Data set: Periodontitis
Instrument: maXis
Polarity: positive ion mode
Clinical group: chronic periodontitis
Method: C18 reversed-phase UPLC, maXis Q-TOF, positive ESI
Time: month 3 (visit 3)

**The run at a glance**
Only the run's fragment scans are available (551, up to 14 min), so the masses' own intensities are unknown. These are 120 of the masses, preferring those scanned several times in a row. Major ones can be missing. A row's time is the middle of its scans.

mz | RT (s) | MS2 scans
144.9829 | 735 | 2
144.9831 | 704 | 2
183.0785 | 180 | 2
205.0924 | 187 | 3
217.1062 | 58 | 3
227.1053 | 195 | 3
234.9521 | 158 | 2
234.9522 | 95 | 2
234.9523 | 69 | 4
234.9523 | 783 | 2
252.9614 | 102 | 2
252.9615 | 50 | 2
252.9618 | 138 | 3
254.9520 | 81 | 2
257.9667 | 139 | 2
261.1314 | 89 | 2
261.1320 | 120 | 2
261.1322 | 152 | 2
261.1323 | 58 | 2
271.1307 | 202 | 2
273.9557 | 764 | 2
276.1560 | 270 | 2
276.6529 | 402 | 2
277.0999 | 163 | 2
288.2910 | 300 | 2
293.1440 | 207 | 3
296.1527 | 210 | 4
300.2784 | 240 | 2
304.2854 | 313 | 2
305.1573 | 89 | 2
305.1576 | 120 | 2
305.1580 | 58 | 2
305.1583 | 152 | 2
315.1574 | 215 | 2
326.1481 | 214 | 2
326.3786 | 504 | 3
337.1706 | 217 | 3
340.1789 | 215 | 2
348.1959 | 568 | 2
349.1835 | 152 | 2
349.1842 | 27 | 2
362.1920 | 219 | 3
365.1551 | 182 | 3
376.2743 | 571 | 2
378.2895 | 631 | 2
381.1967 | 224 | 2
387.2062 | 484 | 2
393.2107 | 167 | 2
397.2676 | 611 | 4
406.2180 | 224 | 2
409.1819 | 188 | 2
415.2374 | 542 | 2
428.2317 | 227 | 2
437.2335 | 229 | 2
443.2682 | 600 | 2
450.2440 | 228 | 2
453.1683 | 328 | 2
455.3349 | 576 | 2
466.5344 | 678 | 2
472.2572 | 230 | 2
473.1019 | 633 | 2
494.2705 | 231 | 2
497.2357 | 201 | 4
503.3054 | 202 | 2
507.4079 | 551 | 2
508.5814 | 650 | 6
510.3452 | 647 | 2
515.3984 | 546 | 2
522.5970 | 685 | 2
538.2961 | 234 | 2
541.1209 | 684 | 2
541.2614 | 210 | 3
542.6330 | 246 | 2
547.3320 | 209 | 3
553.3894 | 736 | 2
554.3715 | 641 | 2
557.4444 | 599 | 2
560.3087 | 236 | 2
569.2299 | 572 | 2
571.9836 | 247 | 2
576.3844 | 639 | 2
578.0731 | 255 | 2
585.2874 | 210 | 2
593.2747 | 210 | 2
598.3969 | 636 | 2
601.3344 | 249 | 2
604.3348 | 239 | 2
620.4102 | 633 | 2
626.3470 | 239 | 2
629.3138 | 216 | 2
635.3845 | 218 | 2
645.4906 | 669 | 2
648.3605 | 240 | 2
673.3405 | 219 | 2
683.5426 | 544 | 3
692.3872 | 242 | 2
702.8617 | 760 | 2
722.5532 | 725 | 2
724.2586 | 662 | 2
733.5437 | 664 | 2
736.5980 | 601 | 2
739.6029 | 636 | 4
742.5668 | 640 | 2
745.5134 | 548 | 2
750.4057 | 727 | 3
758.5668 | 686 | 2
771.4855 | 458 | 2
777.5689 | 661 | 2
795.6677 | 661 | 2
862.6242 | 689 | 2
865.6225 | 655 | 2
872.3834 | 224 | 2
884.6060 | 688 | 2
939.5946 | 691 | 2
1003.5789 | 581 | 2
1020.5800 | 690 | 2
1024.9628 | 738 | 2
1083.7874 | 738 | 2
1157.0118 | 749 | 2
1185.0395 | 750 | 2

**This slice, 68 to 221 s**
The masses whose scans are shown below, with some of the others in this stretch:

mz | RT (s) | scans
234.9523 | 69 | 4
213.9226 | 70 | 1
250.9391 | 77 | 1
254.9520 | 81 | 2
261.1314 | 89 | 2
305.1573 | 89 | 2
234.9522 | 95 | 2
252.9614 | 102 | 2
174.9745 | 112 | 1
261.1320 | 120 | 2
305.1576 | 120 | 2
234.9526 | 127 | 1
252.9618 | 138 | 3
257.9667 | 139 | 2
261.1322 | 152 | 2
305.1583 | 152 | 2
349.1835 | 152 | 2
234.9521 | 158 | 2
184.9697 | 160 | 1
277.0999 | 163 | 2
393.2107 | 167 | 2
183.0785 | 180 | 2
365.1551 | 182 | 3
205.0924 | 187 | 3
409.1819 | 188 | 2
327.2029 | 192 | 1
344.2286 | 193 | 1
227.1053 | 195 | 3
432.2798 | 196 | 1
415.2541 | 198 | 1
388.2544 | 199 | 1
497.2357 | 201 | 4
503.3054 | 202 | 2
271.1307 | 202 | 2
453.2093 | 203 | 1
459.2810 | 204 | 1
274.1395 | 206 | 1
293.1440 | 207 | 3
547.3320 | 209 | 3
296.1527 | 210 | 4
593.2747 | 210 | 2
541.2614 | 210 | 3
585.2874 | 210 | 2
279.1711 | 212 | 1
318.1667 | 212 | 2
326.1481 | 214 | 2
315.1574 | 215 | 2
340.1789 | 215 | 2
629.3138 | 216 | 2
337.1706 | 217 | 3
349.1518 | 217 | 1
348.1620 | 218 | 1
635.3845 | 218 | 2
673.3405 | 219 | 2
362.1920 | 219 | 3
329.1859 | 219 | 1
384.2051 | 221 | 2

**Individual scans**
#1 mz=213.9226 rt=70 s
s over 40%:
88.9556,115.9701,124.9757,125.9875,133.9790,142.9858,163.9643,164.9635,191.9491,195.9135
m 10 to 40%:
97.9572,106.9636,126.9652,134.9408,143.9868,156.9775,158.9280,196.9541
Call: Mass differences fit H2O to 195.9135. No confident formula. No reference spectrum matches.

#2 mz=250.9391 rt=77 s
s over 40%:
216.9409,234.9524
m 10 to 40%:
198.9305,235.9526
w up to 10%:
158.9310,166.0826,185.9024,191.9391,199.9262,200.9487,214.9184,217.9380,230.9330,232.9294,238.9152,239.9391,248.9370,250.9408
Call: Likely inorganic or metal-containing ion. Confidence 0.80.

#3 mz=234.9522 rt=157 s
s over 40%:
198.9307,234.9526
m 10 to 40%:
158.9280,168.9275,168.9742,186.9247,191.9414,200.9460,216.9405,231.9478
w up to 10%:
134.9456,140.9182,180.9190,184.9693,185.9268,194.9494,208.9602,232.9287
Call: Mass differences fit H2O to 216.9405, 2 H2O to 198.9307, 3 H2O to 180.9190. Formula candidates: C6H5BrFN2O2+ 0.08. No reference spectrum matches.

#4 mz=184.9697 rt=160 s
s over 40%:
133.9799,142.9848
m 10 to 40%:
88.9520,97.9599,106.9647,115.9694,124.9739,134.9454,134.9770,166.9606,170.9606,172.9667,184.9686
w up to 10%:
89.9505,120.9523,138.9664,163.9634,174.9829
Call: Likely inorganic or metal-containing ion. Confidence 0.80.

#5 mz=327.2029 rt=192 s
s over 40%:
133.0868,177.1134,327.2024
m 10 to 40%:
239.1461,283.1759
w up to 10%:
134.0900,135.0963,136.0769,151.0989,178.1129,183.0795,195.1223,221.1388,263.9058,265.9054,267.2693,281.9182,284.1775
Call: Formula candidates: C15H27N4O4+ 0.34. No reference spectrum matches.

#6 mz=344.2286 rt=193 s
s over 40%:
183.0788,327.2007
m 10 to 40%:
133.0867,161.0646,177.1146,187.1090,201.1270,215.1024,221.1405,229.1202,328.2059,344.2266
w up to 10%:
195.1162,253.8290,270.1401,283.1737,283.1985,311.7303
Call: Mass differences fit NH3 to 327.2007. No confident formula. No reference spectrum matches.

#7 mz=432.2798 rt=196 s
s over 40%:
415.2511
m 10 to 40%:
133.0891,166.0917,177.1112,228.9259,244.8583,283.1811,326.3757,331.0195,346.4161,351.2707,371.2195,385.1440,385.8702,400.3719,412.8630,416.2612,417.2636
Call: Ion formula probably C18H42NO10+. Another ion of the same compound would help confirm this. Much of the strong signal is not assigned to this ion.

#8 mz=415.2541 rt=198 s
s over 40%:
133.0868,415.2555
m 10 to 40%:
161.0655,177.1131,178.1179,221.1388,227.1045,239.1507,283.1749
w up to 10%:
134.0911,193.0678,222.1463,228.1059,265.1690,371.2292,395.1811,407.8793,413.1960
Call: Likely Nonaethylene glycol, OCCOCCOCCOCCOCCOCCOCCOCCOCCO (C18H38O10, [M+H]+). Confidence 0.83. Class: Organooxygen compounds.
Possible structures for C18H38O10 [M+H]+ (probability): Nonaethylene glycol, OCCOCCOCCOCCOCCOCCOCCOCCOCCO, p=0.83 | OCCOCCOCCOCC(COCCO)COCCOCCOCCO, p=0.04 | something else, p=0.13
Peaks: 415.2555 precursor | 371.2292 C16H35O9+ loss of C2H4O | 283.1749 C12H27O7+ from *OCCOCCOCCOCCOCCOCCO | 239.1507 C10H23O6+ from *OCCOCCOCCOCCOCCO | 227.1045 C15H15O2+ | 221.1388 C10H21O5+ from *CCOCCOCCOCCOCCO | 177.1131 C8H17O4+ from *CCOCCOCCOCCO | 133.0868 C6H13O3+ from *CCOCCOCCO

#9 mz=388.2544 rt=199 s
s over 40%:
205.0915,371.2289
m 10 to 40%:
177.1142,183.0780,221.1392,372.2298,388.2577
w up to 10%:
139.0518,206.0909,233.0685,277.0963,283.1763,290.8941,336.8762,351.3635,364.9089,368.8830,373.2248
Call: Mass differences fit NH3 to 371.2289. No confident formula. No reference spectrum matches.

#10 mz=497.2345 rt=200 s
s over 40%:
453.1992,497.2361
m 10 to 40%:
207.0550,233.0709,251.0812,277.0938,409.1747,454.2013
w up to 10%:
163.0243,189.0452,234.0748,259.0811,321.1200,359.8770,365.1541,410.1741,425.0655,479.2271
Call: Ion formula probably C20H42KO11+. Another ion of the same compound would help confirm this. Much of the strong signal is not assigned to this ion.

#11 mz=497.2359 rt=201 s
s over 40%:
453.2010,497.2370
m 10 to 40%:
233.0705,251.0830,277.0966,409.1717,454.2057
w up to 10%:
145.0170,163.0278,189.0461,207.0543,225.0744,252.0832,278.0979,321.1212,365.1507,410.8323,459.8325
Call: Ion formula probably C20H42KO11+. Another ion of the same compound would help confirm this. Much of the strong signal is not assigned to this ion.

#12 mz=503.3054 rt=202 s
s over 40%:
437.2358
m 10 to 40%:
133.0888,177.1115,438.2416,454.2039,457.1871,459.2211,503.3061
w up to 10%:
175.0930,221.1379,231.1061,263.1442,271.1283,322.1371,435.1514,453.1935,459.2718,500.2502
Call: Likely undecaethylene glycol, OCCOCCOCCOCCOCCOCCOCCOCCOCCOCCOCCO (C22H46O12, [M+H]+). This scan alone may not settle the call. Confidence 0.75.
Possible structures for C22H46O12 [M+H]+ (probability): undecaethylene glycol, OCCOCCOCCOCCOCCOCCOCCOCCOCCOCCOCCO, p=0.75 | something else, p=0.25
Peaks: 503.3061 precursor | 437.2358 C20H37O10+ | 263.1442 C19H19O+ | 221.1379 C10H21O5+ from *CCOCCOCCOCCOCCO | 177.1115 C8H17O4+ from *CCOCCOCCOCCO

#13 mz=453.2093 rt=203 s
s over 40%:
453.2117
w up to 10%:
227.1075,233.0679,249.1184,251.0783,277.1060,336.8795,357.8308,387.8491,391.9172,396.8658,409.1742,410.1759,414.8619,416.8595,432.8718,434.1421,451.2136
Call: Comes out with scan 8, and the two masses fit one molecule, C18H38O10, as [M+H]+ there and [M+K]+ here. So this ion is probably C18H38KO10+.

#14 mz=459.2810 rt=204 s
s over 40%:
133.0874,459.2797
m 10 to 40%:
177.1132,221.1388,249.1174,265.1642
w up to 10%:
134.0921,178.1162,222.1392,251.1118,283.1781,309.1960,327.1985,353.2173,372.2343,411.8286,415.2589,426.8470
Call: C20H42O11, [M+H]+: decaethylene glycol or an isomer (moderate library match). OCCOCCOCCOCCOCCOCCOCCOCCOCCOCCO. Belongs to Organic oxygen compounds / Organooxygen compounds.
Peaks: 459.2797 precursor | 415.2589 C18H39O10+ loss of C2H4O | 353.2173 C16H33O8+ | 327.1985 C14H31O8+ | 283.1781 C12H27O7+ | 265.1642 C12H25O6+ | 221.1388 C10H21O5+ | 177.1132 C8H17O4+ | 133.0874 C6H13O3+

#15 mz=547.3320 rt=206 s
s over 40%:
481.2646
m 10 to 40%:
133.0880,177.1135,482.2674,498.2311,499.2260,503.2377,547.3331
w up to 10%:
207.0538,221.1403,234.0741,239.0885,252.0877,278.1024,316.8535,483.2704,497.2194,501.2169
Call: [M+H]+ of C24H50O13; best candidate, uncertain: dodecaethylene glycol, OCCOCCOCCOCCOCCOCCOCCOCCOCCOCCOCCOCCO. This scan alone may not settle the call. Confidence 0.56.
Possible structures for C24H50O13 [M+H]+ (probability): dodecaethylene glycol, OCCOCCOCCOCCOCCOCCOCCOCCOCCOCCOCCOCCO, p=0.56 | OCCOCCOCCOCCOCCOCCCCOCCOCCOCCOCCOCCOO, p=0.10 | something else, p=0.34
Peaks: 547.3331 precursor | 481.2646 C22H41O11+ | 221.1403 C10H21O5+ | 177.1135 C8H17O4+ | 133.0880 C6H13O3+

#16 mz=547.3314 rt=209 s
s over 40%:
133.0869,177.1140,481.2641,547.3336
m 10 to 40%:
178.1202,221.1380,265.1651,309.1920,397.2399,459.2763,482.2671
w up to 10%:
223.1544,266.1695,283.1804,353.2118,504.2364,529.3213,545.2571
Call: Likely dodecaethylene glycol, OCCOCCOCCOCCOCCOCCOCCOCCOCCOCCOCCOCCO (C24H50O13, [M+H]+). Confidence 0.78. Class: Organooxygen compounds.
Possible structures for C24H50O13 [M+H]+ (probability): dodecaethylene glycol, OCCOCCOCCOCCOCCOCCOCCOCCOCCOCCOCCOCCO, p=0.78 | something else, p=0.22
Peaks: 547.3336 precursor | 529.3213 C24H49O12+ loss of H2O | 481.2641 C22H41O11+ | 459.2763 C20H43O11+ from *OCCOCCOCCOCCOCCOCCOCCOCCOCCOCCO | 397.2399 C18H37O9+ from *CCOCCOCCOCCOCCOCCOCCOCCOCCO | 309.1920 C14H29O7+ from *CCOCCOCCOCCOCCOCCOCCO | 265.1651 C12H25O6+ from *CCOCCOCCOCCOCCOCCO | 223.1544 C10H23O5+ from *CCOCCOCCOCCOCCO | 221.1380 C10H21O5+ from *CCOCCOCCOCCOCCO | 177.1140 C8H17O4+ from *CCOCCOCCOCCO | 133.0869 C6H13O3+ from *CCOCCOCCO

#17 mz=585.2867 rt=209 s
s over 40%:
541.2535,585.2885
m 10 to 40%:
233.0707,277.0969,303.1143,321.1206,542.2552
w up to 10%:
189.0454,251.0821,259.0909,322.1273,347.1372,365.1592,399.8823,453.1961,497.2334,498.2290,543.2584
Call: Elutes with scan 16, and the two masses fit one molecule, C24H50O13, as [M+H]+ there and [M+K]+ here. That would make the ion C24H50KO13+.

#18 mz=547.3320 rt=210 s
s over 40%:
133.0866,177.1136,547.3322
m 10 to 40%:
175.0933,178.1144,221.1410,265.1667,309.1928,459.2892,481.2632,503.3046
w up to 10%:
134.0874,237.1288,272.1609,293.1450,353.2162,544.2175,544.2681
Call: [M+H]+ of C24H50O13; best candidate, uncertain: dodecaethylene glycol, OCCOCCOCCOCCOCCOCCOCCOCCOCCOCCOCCOCCO. Confidence 0.60. Class: Organooxygen compounds.
Possible structures for C24H50O13 [M+H]+ (probability): dodecaethylene glycol, OCCOCCOCCOCCOCCOCCOCCOCCOCCOCCOCCOCCO, p=0.60 | OCCOCCOCCOCCOCCOCCCCOCCOCCOCCOCCOCCOO, p=0.14 | something else, p=0.26
Peaks: 547.3322 precursor | 503.3046 C22H47O12+ loss of C2H4O | 481.2632 C22H41O11+ | 353.2162 C16H33O8+ | 309.1928 C14H29O7+ | 265.1667 C12H25O6+ | 237.1288 C17H17O+ | 221.1410 C10H21O5+ | 177.1136 C8H17O4+ | 133.0866 C6H13O3+

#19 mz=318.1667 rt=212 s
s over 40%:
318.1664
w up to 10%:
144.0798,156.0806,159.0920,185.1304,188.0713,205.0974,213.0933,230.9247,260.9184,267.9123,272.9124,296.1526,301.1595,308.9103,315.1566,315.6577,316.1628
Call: No confident formula. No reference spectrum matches.

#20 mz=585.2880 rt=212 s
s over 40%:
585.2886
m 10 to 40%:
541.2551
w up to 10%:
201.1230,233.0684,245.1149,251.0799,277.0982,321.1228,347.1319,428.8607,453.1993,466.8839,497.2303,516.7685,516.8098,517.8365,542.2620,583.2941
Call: Elutes with scan 16, and together they fit one molecule, C24H50O13, as [M+H]+ there and [M+K]+ here. The ion is then C24H50KO13+.

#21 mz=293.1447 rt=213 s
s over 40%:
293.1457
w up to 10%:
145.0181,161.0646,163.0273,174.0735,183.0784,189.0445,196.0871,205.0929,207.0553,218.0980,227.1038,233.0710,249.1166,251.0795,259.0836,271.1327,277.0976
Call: Likely calcium adduct ion: CaC15H25O3+. Confidence 0.55.

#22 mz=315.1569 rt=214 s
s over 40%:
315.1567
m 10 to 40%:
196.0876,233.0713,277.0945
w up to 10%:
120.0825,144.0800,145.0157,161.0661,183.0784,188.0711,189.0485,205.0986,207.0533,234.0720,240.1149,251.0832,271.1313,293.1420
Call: No confident formula. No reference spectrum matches.

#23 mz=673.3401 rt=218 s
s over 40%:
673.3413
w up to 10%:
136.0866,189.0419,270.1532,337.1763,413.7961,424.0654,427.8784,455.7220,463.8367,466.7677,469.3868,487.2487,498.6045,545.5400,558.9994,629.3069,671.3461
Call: Ion formula probably C28H58KO15+. Another ion of the same compound would help confirm this.

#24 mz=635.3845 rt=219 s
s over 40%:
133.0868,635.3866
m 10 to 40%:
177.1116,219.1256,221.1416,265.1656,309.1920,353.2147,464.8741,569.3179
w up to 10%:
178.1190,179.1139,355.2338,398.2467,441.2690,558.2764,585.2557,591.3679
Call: Likely HO-PEG14-OH, OCCOCCOCCOCCOCCOCCOCCOCCOCCOCCOCCOCCOCCOCCO (C28H58O15, [M+H]+). Confidence 0.83. Class: Organooxygen compounds.
Possible structures for C28H58O15 [M+H]+ (probability): HO-PEG14-OH, OCCOCCOCCOCCOCCOCCOCCOCCOCCOCCOCCOCCOCCOCCO, p=0.83 | something else, p=0.17
Peaks: 635.3866 precursor | 569.3179 C26H49O13+ | 441.2690 C20H41O10+ from *CCOCCOCCOCCOCCOCCOCCOCCOCCOCCO | 355.2338 C16H35O8+ from *CCOCCOCCOCCOCCOCCOCCOCCO | 353.2147 C16H33O8+ from *CCOCCOCCOCCOCCOCCOCCOCCO | 309.1920 C14H29O7+ from *CCOCCOCCOCCOCCOCCOCCO | 265.1656 C12H25O6+ from *CCOCCOCCOCCOCCOCCO | 219.1256 C10H19O5+ | 177.1116 C8H17O4+ from *CCOCCOCCOCCO | 133.0868 C6H13O3+ from *CCOCCOCCO

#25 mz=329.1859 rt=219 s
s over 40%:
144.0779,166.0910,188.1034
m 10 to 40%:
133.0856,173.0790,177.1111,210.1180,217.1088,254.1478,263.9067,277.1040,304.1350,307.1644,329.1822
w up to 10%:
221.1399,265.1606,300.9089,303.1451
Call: Ion formula probably C19H25N2O3+. Much of the strong signal is not assigned to this ion.

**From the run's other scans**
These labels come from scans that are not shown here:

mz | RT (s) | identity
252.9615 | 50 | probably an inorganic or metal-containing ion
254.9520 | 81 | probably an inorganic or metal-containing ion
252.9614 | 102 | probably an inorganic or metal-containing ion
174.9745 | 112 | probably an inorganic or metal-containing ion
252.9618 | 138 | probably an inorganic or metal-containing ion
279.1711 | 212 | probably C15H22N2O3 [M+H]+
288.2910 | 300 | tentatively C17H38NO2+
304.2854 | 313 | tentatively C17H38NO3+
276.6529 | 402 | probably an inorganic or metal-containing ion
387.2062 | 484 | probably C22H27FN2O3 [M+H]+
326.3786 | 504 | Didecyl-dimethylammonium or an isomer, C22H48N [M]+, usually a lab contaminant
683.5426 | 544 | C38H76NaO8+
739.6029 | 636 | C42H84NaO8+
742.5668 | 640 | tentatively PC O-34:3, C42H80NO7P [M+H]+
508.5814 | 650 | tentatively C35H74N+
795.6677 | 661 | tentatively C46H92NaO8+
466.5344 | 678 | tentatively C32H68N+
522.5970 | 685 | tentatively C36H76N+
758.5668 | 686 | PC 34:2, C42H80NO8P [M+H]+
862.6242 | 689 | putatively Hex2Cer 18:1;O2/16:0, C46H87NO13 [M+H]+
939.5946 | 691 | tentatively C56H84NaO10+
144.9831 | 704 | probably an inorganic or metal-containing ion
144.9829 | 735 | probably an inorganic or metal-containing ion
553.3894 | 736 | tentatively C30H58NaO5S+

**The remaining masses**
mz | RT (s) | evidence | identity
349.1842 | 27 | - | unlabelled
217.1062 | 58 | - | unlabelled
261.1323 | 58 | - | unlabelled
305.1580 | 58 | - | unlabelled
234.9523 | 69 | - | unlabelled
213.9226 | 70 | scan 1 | unlabelled
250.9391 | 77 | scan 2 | probably an inorganic or metal-containing ion
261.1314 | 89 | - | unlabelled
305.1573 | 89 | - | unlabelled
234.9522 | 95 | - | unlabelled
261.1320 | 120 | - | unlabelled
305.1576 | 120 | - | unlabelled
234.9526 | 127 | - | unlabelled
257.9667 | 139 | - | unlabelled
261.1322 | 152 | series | likely a PEG-type polymer or detergent, one of a series 44.026 Da apart in neutral mass
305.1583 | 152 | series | likely a PEG-type polymer or detergent, one of a series 44.026 Da apart in neutral mass
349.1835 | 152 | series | likely a PEG-type polymer or detergent, one of a series 44.026 Da apart in neutral mass
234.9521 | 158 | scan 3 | unlabelled
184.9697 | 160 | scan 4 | probably an inorganic or metal-containing ion
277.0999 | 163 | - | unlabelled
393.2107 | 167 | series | likely a PEG-type polymer or detergent, one of a series 44.026 Da apart in neutral mass
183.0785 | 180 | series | likely a PEG-type polymer or detergent, one of a series 44.026 Da apart in neutral mass
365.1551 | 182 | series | likely a PEG-type polymer or detergent, one of a series 44.026 Da apart in neutral mass
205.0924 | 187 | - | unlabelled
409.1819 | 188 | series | likely a PEG-type polymer or detergent, one of a series 44.026 Da apart in neutral mass
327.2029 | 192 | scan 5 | unlabelled
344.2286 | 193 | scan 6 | unlabelled
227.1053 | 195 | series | likely a PEG-type polymer or detergent, one of a series 44.026 Da apart in neutral mass
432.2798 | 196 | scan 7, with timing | probably [M+NH4]+ of the molecule that gives 415.2541 (likely Nonaethylene glycol), usually a lab contaminant
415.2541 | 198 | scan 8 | likely Nonaethylene glycol, C18H38O10 [M+H]+, usually a lab contaminant
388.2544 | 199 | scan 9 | unlabelled
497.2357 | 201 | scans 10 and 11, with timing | probably [M+K]+ of the molecule that gives 459.2810 (tentatively decaethylene glycol or an isomer), usually a lab contaminant
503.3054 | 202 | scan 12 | likely undecaethylene glycol, C22H46O12 [M+H]+, usually a lab contaminant
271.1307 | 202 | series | likely a PEG-type polymer or detergent, one of a series 44.026 Da apart in neutral mass
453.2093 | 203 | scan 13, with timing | probably [M+K]+ of the molecule that gives 415.2541 (likely Nonaethylene glycol), usually a lab contaminant
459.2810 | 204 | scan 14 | tentatively decaethylene glycol or an isomer, C20H42O11 [M+H]+, usually a lab contaminant
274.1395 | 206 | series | likely a PEG-type polymer or detergent, one of a series 44.026 Da apart in neutral mass
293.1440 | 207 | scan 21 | probably a calcium adduct ion, in a PEG-type series, so probably a contaminant
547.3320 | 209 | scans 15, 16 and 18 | likely dodecaethylene glycol, C24H50O13 [M+H]+, usually a lab contaminant
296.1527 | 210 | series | likely a PEG-type polymer or detergent, one of a series 44.026 Da apart in neutral mass
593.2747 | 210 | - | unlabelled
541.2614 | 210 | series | likely a PEG-type polymer or detergent, one of a series 44.026 Da apart in neutral mass
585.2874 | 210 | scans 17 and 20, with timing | probably [M+K]+ of the molecule that gives 547.3320 (likely dodecaethylene glycol), usually a lab contaminant
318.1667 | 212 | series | likely a PEG-type polymer or detergent, one of a series 44.026 Da apart in neutral mass
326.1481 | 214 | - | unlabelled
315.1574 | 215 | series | likely a PEG-type polymer or detergent, one of a series 44.026 Da apart in neutral mass
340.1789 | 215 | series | likely a PEG-type polymer or detergent, one of a series 44.026 Da apart in neutral mass
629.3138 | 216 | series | likely a PEG-type polymer or detergent, one of a series 44.026 Da apart in neutral mass
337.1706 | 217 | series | likely a PEG-type polymer or detergent, one of a series 44.026 Da apart in neutral mass
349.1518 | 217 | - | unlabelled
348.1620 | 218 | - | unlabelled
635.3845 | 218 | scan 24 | likely HO-PEG14-OH, C28H58O15 [M+H]+, usually a lab contaminant
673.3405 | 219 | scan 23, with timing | probably [M+K]+ of the molecule that gives 635.3845 (likely HO-PEG14-OH), usually a lab contaminant
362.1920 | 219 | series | likely a PEG-type polymer or detergent, one of a series 44.026 Da apart in neutral mass
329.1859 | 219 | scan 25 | tentatively C19H25N2O3+ (the spectrum may be mixed)
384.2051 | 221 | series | likely a PEG-type polymer or detergent, one of a series 44.026 Da apart in neutral mass
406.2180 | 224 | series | likely a PEG-type polymer or detergent, one of a series 44.026 Da apart in neutral mass
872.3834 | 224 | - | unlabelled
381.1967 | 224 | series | likely a PEG-type polymer or detergent, one of a series 44.026 Da apart in neutral mass
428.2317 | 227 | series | likely a PEG-type polymer or detergent, one of a series 44.026 Da apart in neutral mass
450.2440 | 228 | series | likely a PEG-type polymer or detergent, one of a series 44.026 Da apart in neutral mass
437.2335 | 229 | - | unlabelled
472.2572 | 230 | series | likely a PEG-type polymer or detergent, one of a series 44.026 Da apart in neutral mass
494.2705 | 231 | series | likely a PEG-type polymer or detergent, one of a series 44.026 Da apart in neutral mass
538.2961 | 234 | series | likely a PEG-type polymer or detergent, one of a series 44.026 Da apart in neutral mass
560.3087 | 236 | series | likely a PEG-type polymer or detergent, one of a series 44.026 Da apart in neutral mass
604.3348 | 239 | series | likely a PEG-type polymer or detergent, one of a series 44.026 Da apart in neutral mass
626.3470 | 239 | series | likely a PEG-type polymer or detergent, one of a series 44.026 Da apart in neutral mass
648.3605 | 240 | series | likely a PEG-type polymer or detergent, one of a series 44.026 Da apart in neutral mass
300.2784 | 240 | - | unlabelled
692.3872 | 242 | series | likely a PEG-type polymer or detergent, one of a series 44.026 Da apart in neutral mass
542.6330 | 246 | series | likely a PEG-type polymer or detergent, one of a series 44.026 Da apart in neutral mass
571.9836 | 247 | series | likely a PEG-type polymer or detergent, one of a series 44.026 Da apart in neutral mass
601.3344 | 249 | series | likely a PEG-type polymer or detergent, one of a series 44.026 Da apart in neutral mass
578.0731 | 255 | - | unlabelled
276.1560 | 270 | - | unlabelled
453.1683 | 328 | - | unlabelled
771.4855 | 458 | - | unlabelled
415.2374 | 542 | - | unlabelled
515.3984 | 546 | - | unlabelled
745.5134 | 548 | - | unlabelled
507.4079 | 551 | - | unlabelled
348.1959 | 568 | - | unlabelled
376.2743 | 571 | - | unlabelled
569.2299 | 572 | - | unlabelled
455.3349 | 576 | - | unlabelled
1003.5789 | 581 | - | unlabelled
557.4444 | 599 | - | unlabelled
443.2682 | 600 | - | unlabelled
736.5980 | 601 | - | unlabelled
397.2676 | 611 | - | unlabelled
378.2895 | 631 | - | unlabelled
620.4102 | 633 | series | likely a PEG-type polymer or detergent, one of a series 44.026 Da apart in neutral mass
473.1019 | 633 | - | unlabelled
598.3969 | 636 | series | likely a PEG-type polymer or detergent, one of a series 44.026 Da apart in neutral mass
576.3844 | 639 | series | likely a PEG-type polymer or detergent, one of a series 44.026 Da apart in neutral mass
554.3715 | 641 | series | likely a PEG-type polymer or detergent, one of a series 44.026 Da apart in neutral mass
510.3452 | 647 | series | likely a PEG-type polymer or detergent, one of a series 44.026 Da apart in neutral mass
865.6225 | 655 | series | likely a PEG-type polymer or detergent, one of a series 44.026 Da apart in neutral mass
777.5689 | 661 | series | likely a PEG-type polymer or detergent, one of a series 44.026 Da apart in neutral mass
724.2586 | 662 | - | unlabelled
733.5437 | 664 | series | likely a PEG-type polymer or detergent, one of a series 44.026 Da apart in neutral mass
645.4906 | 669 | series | likely a PEG-type polymer or detergent, one of a series 44.026 Da apart in neutral mass
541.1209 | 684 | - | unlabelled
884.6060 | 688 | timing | probably [M+Na]+ of the molecule that gives 862.6242 (putatively Hex2Cer 18:1;O2/16:0)
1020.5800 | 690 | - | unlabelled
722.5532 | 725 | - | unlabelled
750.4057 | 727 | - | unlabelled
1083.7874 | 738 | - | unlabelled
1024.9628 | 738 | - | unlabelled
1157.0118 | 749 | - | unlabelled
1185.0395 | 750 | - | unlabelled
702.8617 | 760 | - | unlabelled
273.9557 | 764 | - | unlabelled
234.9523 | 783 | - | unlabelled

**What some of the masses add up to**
- At 198 s, 3 masses probably come from one molecule, likely Nonaethylene glycol (C18H38O10), usually a lab contaminant: 415.2541 [M+H]+, 432.2798 [M+NH4]+ and 453.2093 [M+K]+.
- At 204 s, 2 masses probably come from one molecule, tentatively decaethylene glycol or an isomer (C20H42O11), usually a lab contaminant: 459.2810 [M+H]+ and 497.2357 [M+K]+.
- At 209 s, 2 masses probably come from one molecule, likely dodecaethylene glycol (C24H50O13), usually a lab contaminant: 547.3320 [M+H]+ and 585.2874 [M+K]+.
- At 218 s, 2 masses probably come from one molecule, likely HO-PEG14-OH (C28H58O15), usually a lab contaminant: 635.3845 [M+H]+ and 673.3405 [M+K]+.
- At 689 s, 2 masses probably come from one molecule, putatively Hex2Cer 18:1;O2/16:0 (C46H87NO13): 862.6242 [M+H]+ and 884.6060 [M+Na]+.